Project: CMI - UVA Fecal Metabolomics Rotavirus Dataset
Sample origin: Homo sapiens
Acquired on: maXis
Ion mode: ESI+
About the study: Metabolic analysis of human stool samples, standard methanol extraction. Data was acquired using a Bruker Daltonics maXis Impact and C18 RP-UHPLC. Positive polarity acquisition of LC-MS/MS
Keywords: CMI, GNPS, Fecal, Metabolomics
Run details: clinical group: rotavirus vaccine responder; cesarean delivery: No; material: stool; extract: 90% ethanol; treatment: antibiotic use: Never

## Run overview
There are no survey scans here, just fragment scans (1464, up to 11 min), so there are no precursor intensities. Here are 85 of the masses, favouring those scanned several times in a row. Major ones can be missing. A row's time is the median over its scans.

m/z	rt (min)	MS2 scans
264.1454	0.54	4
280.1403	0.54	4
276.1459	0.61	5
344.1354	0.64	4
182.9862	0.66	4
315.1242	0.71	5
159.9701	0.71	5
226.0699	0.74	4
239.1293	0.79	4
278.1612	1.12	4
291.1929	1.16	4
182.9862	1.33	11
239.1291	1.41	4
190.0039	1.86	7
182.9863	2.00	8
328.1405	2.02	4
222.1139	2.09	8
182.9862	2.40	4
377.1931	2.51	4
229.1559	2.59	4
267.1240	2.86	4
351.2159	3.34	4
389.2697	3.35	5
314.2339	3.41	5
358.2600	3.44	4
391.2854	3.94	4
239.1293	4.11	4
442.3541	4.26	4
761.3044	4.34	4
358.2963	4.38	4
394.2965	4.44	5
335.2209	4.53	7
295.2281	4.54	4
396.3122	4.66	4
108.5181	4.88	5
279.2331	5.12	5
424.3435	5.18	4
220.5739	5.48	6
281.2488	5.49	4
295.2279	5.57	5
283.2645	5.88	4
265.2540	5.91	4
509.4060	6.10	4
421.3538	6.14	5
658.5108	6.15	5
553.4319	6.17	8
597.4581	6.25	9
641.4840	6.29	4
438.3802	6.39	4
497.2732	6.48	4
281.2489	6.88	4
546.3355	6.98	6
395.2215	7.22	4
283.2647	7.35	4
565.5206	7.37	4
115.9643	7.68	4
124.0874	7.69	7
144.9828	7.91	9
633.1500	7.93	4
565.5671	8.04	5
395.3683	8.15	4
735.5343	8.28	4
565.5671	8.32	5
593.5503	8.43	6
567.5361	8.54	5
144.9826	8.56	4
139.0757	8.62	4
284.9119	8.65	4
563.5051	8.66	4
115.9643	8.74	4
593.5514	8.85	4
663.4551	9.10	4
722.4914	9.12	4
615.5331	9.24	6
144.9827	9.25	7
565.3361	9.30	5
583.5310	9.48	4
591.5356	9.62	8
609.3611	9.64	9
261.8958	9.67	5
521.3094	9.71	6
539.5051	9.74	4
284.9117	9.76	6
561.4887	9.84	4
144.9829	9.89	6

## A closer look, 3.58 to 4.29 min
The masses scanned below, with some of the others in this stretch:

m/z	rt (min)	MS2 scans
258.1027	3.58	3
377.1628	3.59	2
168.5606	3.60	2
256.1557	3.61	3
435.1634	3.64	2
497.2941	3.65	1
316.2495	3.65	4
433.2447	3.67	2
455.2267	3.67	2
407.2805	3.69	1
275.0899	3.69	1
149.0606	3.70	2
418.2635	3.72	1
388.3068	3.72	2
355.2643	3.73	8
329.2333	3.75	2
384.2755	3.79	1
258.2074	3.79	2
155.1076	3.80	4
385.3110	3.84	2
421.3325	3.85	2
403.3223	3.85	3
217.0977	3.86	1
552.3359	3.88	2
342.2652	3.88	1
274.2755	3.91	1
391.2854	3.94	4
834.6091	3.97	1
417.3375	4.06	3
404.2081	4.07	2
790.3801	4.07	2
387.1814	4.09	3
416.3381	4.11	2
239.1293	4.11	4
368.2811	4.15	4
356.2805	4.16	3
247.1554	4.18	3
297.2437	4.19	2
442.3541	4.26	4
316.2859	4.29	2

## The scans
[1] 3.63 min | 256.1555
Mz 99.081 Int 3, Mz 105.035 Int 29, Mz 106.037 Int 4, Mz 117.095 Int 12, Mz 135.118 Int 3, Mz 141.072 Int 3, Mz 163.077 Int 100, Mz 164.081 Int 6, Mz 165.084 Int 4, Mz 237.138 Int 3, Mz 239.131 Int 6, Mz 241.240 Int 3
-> Likely formula C13H18O4 ([M+NH4]+, ion C13H22NO4+). Estimated probability 0.90. Class: Benzene and substituted derivatives. A better scan would help confirm this.
Peak formulas, by exact mass:
  105.035: C7H5O+
  163.077: C10H11O2+

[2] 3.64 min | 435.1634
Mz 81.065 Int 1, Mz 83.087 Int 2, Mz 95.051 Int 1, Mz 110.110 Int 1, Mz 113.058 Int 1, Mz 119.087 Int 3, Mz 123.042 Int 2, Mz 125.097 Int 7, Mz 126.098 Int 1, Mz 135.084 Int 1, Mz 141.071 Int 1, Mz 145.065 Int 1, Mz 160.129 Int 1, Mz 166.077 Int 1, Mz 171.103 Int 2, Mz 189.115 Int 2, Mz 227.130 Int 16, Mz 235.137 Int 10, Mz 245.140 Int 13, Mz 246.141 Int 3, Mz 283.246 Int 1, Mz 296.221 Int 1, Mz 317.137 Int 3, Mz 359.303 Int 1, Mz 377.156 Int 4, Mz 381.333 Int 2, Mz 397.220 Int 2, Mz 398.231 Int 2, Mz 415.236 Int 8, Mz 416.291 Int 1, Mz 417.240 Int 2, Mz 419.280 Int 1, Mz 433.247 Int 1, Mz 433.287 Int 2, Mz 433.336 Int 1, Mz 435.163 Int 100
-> Likely formula C20H28O9 ([M+Na]+, ion C20H28NaO9+). This ion alone may not settle the call. Estimated probability 0.71.
Peak formulas, by exact mass:
  83.087: C6H11+
  113.058: C4H10NaO2+
  123.042: C5H8NaO2+
  125.097: C8H13O+
  141.071: C11H9+
  145.065: C10H9O+
  171.103: C9H15O3+
  227.130: C12H19O4+
  245.140: C12H21O5+
  317.137: C16H22NaO5+
  435.163: C20H28NaO9+ precursor

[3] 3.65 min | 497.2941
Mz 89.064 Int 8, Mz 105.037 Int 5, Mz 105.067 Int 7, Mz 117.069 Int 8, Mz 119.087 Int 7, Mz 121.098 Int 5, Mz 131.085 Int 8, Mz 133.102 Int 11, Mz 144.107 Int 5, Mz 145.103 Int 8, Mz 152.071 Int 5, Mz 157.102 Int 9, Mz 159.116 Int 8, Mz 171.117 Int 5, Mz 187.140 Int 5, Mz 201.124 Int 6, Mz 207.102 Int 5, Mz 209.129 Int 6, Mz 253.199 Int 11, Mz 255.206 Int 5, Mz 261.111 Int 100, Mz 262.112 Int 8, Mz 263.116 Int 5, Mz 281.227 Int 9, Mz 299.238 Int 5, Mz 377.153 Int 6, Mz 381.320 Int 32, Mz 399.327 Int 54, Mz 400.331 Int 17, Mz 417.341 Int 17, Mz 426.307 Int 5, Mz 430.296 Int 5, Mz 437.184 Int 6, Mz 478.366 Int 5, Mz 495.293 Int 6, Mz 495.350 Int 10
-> The ion is C27H45O6S+.

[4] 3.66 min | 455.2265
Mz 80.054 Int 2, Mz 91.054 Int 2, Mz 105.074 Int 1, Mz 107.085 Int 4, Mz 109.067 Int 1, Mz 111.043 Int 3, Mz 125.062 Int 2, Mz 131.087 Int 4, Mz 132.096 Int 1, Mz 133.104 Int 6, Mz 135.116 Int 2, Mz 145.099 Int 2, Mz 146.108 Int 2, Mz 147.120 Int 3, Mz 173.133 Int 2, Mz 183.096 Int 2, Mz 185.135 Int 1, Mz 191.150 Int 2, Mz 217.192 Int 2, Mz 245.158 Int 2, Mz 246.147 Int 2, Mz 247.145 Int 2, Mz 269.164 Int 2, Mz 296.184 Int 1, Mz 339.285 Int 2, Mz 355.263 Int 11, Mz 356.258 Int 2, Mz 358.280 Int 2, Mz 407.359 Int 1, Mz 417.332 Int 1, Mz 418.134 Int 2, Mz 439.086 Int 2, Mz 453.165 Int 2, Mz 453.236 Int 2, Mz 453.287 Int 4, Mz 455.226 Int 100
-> The ion is C21H36NaO9+. This ion alone may not settle the call.

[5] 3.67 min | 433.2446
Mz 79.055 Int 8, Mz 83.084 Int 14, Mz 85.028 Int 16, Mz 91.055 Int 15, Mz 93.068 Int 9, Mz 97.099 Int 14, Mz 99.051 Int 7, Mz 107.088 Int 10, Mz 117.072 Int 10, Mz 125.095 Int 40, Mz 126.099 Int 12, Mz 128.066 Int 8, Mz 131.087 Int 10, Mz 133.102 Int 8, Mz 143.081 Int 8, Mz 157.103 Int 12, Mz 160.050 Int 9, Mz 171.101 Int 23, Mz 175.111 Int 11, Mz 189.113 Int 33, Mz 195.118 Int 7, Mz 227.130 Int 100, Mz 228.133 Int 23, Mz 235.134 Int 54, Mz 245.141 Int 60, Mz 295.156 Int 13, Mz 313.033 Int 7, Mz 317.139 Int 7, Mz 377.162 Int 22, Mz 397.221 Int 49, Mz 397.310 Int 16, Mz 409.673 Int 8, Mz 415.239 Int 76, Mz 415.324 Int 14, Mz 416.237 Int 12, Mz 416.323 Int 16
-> Ion formula probably C21H37O9+. A better scan would help confirm this.

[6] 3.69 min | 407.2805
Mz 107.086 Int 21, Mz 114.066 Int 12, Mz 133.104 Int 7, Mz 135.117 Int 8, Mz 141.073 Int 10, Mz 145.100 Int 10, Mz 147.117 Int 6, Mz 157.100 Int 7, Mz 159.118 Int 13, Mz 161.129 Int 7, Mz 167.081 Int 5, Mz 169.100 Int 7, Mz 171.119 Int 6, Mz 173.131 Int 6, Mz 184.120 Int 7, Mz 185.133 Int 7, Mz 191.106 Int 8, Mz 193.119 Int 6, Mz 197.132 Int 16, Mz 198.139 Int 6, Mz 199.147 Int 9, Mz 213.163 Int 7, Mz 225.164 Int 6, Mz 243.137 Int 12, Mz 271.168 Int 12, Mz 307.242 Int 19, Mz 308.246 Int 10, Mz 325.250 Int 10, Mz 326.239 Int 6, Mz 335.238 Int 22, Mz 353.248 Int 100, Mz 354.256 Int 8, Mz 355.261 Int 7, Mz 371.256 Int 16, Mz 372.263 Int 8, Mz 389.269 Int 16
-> The ion is C24H39O5+. A better scan would help confirm this. Estimated probability 0.98.
Structure candidates for C24H38O5 [M+H]+, most likely first:
  3-alpha-7-beta-12-keto, CC(CCC(=O)O)C1CCC2C3C(O)CC4CC(O)CCC4(C)C3CC(=O)C12C 0.06
  3alpha,12beta-Dihydroxy-11-oxo-5beta-cholan-24-oic Acid, CC(CCC(=O)O)C1CCC2C3CCC4CC(O)CCC4(C)C3C(=O)C(O)C12C 0.04
  something else 0.90
Peak formulas, by exact mass:
  107.086: C8H11+
  135.117: C10H15+
  147.117: C11H15+
  159.118: C12H15+
  185.133: C14H17+
  335.238: C24H31O+
  353.248: C24H33O2+ (loss of 3 H2O)
  389.269: C24H37O4+ (loss of H2O)

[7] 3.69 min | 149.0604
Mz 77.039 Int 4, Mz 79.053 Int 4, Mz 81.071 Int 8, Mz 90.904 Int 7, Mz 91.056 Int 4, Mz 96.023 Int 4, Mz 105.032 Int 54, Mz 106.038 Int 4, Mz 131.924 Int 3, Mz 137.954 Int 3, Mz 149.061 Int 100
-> Likely formula C9H8O2 ([M+H]+, ion C9H9O2+).

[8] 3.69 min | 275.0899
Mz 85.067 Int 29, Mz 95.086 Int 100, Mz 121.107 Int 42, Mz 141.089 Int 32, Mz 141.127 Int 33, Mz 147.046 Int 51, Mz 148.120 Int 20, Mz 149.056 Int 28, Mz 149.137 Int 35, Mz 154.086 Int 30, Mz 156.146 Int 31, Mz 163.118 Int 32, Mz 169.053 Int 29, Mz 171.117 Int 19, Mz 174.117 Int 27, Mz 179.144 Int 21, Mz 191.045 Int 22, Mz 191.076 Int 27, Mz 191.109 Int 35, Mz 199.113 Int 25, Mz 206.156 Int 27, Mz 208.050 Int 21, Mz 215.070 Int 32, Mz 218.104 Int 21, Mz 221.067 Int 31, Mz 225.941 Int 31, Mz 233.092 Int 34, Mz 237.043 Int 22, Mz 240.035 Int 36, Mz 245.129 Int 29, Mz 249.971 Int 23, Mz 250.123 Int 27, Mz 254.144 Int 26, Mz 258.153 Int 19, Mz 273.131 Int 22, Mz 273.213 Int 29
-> Low-mass fragments fit 171.117 C13H15+, 95.086 C7H11+.

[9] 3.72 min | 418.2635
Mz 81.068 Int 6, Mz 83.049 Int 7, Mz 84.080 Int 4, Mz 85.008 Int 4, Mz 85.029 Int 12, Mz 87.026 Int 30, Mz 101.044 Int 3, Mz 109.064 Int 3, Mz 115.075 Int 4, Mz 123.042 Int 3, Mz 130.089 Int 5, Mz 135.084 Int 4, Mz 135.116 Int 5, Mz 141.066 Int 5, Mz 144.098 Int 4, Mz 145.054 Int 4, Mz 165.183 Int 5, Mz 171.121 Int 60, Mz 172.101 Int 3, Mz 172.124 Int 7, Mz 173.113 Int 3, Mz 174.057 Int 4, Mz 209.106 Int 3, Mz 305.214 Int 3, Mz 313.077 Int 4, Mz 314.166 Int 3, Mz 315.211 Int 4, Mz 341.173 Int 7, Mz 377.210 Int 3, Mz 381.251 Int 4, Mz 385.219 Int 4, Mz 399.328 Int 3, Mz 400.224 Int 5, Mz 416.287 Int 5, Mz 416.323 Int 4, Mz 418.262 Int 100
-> Ion formula probably C21H40NO5S+. Estimated probability 0.59.
Peak formulas, by exact mass:
  83.049: C5H7O+
  85.029: C4H5O2+
  87.026: C4H7S+
  135.084: C6H15OS+
  171.121: C10H19S+
  305.214: C19H29O3+
  418.262: C21H40NO5S+ precursor

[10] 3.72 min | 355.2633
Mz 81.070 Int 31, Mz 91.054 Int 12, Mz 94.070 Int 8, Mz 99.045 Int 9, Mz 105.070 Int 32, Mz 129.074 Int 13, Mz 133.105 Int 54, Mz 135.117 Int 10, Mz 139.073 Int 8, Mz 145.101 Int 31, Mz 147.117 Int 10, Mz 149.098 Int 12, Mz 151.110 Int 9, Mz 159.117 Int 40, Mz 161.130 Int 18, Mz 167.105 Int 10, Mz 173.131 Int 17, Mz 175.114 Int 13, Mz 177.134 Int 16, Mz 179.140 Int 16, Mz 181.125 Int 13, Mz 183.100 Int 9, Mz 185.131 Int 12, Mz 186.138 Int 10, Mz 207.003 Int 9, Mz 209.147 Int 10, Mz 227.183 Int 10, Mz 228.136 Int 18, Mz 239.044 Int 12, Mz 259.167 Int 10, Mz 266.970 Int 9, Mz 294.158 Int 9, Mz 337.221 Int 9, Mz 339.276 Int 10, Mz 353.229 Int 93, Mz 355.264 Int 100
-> The ion is C24H35O2+. A better scan would help confirm this. Much of the strong signal is not assigned to this ion.

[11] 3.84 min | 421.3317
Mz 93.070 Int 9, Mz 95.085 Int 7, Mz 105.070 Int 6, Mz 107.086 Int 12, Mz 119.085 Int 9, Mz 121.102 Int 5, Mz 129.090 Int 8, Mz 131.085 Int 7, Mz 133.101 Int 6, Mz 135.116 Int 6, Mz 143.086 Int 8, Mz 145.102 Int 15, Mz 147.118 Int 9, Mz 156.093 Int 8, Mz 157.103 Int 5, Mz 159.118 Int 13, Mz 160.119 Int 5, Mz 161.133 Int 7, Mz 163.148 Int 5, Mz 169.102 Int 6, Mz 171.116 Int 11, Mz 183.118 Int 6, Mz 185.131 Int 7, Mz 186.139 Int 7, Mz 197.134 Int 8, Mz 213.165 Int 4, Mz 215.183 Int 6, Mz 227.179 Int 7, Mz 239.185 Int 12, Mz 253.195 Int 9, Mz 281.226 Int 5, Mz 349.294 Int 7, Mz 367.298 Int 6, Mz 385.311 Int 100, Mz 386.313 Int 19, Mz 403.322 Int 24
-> The ion is C26H45O4+. Estimated probability 1.00.
Peak formulas, by exact mass:
  93.070: C7H9+
  95.085: C7H11+
  105.070: C8H9+
  107.086: C8H11+
  121.102: C9H13+
  131.085: C10H11+
  133.101: C10H13+
  143.086: C11H11+
  145.102: C11H13+
  147.118: C11H15+
  159.118: C12H15+
  161.133: C12H17+
  163.148: C12H19+
  169.102: C13H13+
  183.118: C14H15+
  197.134: C15H17+
  213.165: C16H21+
  385.311: C26H41O2+ (loss of 2 H2O)
  403.322: C26H43O3+ (loss of H2O)

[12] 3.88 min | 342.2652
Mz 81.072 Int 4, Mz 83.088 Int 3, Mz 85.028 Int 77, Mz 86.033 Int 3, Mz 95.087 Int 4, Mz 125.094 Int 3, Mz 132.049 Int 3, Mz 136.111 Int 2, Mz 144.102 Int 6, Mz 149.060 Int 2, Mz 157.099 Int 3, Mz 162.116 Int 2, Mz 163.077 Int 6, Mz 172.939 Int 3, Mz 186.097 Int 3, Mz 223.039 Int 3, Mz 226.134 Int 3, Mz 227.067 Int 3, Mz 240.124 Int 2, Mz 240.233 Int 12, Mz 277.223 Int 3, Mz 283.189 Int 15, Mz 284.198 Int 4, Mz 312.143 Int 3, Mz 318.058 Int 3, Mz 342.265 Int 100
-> The ion is C19H36NO4+. Estimated probability 0.98. Class: Fatty Acyls.
Peak formulas, by exact mass:
  85.028: C4H5O2+
  144.102: C7H14NO2+
  240.233: C15H30NO+
  342.265: C19H36NO4+ precursor

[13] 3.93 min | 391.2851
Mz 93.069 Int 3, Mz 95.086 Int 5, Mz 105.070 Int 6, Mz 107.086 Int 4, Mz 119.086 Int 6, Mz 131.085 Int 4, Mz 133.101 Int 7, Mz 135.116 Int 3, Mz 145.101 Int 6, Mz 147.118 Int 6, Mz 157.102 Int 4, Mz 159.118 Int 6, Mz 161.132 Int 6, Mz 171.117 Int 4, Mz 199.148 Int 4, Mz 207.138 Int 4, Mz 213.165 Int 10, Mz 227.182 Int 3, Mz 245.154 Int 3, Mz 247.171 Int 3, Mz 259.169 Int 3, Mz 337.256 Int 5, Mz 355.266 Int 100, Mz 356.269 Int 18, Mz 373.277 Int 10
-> Neutral formula C24H40O5 ([M+H-H2O]+); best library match cholic acid, SMILES CC(CCC(=O)O)C1CCC2C3C(O)CC4CC(O)CCC4(C)C3CC(O)C12C. The spectrum does not separate it from CC(CCC(=O)O)C1CCC2(O)C3C(O)CC4CC(O)CCC4(C)C3CCC12C. Compound class: Lipids and lipid-like molecules > Steroids and steroid derivatives.
Peak formulas, by exact mass:
  95.086: C7H11+
  105.070: C8H9+
  107.086: C8H11+
  119.086: C9H11+
  131.085: C10H11+
  133.101: C10H13+
  135.116: C10H15+
  145.101: C11H13+
  147.118: C11H15+
  157.102: C12H13+
  159.118: C12H15+
  161.132: C12H17+
  171.117: C13H15+
  199.148: C15H19+
  207.138: C13H19O2+
  213.165: C16H21+
  245.154: C16H21O2+
  247.171: C16H23O2+
  259.169: C17H23O2+
  355.266: C24H35O2+ (loss of 2 H2O)

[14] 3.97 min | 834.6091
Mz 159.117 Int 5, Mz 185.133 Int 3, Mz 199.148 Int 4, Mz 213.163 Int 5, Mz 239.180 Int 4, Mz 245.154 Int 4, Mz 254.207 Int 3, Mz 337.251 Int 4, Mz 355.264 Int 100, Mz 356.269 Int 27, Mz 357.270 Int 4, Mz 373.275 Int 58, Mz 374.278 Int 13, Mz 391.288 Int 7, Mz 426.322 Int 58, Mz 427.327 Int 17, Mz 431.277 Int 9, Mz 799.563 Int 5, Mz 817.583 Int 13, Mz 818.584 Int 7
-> Appears at about the same time as scan 13, and together they fit one molecule, C24H40O5, as [M+H-H2O]+ there and [2M+NH4]+ here. The ion is then C48H84NO10+.
Peak formulas, by exact mass:
  159.117: C12H15+
  199.148: C15H19+
  355.264: C24H35O2+
  373.275: C24H37O3+
  426.322: C24H44NO5+
  431.277: C33H35+
  817.583: C48H81O10+ (loss of NH3)
  818.584: C47H80NO10+ (loss of CH4)

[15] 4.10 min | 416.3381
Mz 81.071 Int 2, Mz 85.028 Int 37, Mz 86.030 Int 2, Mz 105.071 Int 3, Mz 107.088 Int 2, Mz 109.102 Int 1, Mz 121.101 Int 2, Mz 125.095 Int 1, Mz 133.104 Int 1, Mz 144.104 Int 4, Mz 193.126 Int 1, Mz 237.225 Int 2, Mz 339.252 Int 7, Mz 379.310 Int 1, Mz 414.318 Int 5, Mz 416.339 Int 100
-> [M+H]+ of CAR 16:0;O, C23H45NO5 (rule-based lipid annotation).
Peak formulas, by exact mass:
  85.028: C4H5O2+
  105.071: C8H9+
  121.101: C9H13+
  416.339: C23H46NO5+ precursor

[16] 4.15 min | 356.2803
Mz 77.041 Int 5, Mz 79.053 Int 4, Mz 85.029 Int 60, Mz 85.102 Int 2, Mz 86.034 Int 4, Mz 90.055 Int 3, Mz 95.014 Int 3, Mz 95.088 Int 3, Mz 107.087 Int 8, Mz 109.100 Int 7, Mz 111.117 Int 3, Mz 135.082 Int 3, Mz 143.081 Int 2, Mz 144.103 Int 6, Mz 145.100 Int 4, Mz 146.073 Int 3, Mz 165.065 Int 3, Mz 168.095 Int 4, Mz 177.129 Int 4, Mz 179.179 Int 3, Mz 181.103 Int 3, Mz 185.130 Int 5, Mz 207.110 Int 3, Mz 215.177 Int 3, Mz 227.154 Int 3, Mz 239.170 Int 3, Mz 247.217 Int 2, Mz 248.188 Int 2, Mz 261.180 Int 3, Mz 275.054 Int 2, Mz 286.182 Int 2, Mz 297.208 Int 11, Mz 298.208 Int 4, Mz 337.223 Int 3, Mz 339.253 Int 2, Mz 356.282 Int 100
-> acylcarnitine; CAR 13:1; C20H37NO4; [M+H]+.
Peak formulas, by exact mass:
  85.029: C4H5O2+
  90.055: C3H8NO2+
  107.087: C8H11+
  111.117: C8H15+
  135.082: C9H11O+
  144.103: C7H14NO2+
  177.129: C12H17O+
  181.103: C14H13+
  297.208: C17H29O4+ (loss of C3H9N)
  356.282: C20H38NO4+ precursor

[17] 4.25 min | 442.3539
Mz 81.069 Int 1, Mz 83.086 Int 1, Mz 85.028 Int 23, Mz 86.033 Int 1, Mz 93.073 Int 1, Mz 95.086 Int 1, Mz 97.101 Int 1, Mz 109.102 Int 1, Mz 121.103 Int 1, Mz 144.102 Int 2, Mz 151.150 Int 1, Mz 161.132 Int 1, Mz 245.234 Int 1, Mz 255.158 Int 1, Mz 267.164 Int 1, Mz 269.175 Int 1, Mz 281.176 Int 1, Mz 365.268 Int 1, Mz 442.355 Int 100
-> Level 3: CAR 18:1;O | C25H47NO5 | [M+H]+.
Peak formulas, by exact mass:
  85.028: C4H5O2+
  95.086: C7H11+
  97.101: C7H13+
  144.102: C7H14NO2+
  442.355: C25H48NO5+ precursor

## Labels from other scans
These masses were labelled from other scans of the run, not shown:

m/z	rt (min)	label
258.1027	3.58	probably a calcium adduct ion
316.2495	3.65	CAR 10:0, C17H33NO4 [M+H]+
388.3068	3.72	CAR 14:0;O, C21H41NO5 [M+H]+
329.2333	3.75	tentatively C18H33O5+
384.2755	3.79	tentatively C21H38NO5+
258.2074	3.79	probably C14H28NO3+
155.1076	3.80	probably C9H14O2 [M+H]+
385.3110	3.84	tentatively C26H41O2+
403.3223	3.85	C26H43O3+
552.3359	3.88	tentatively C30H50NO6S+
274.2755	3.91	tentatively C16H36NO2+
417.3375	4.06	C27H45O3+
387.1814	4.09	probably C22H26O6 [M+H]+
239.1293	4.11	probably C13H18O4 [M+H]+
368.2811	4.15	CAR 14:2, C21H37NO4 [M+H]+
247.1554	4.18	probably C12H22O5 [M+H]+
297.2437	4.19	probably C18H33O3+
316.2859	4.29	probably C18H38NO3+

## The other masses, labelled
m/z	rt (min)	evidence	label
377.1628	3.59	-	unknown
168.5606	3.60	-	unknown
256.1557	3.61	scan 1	probably C13H18O4 [M+NH4]+
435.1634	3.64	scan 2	probably C20H28O9 [M+Na]+
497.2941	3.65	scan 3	probably C27H45O6S+
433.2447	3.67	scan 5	tentatively C21H37O9+
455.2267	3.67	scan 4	probably C21H36NaO9+
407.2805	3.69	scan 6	probably C24H39O5+
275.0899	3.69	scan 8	unknown
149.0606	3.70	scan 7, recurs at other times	probably C9H8O2 [M+H]+ (perhaps background, or a peak's tail)
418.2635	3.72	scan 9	tentatively C21H40NO5S+
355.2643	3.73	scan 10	probably C24H35O2+ (the spectrum may be mixed)
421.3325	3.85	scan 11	C26H45O4+
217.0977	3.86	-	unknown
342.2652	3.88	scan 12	C19H36NO4+
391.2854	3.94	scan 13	putatively cholic acid or an isomer, C24H40O5 [M+H-H2O]+
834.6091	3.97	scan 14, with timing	probably [2M+NH4]+ of the molecule that gives 391.2854 (putatively cholic acid or an isomer)
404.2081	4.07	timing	probably [M+NH4]+ of the molecule that gives 387.1814 (C22H26O6)
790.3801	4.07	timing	probably [2M+NH4]+ of the molecule that gives 387.1814 (C22H26O6)
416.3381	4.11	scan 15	CAR 16:0;O, C23H45NO5 [M+H]+
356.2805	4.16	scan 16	CAR 13:1, C20H37NO4 [M+H]+
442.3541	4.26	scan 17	CAR 18:1;O, C25H47NO5 [M+H]+

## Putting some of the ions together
- At 3.94 min, 2 masses probably come from one molecule, putatively cholic acid or an isomer (C24H40O5): 391.2854 [M+H-H2O]+ and 834.6091 [2M+NH4]+.
- At 4.09 min, 3 masses probably come from one molecule, C22H26O6: 387.1814 [M+H]+, 404.2081 [M+NH4]+ and 790.3801 [2M+NH4]+.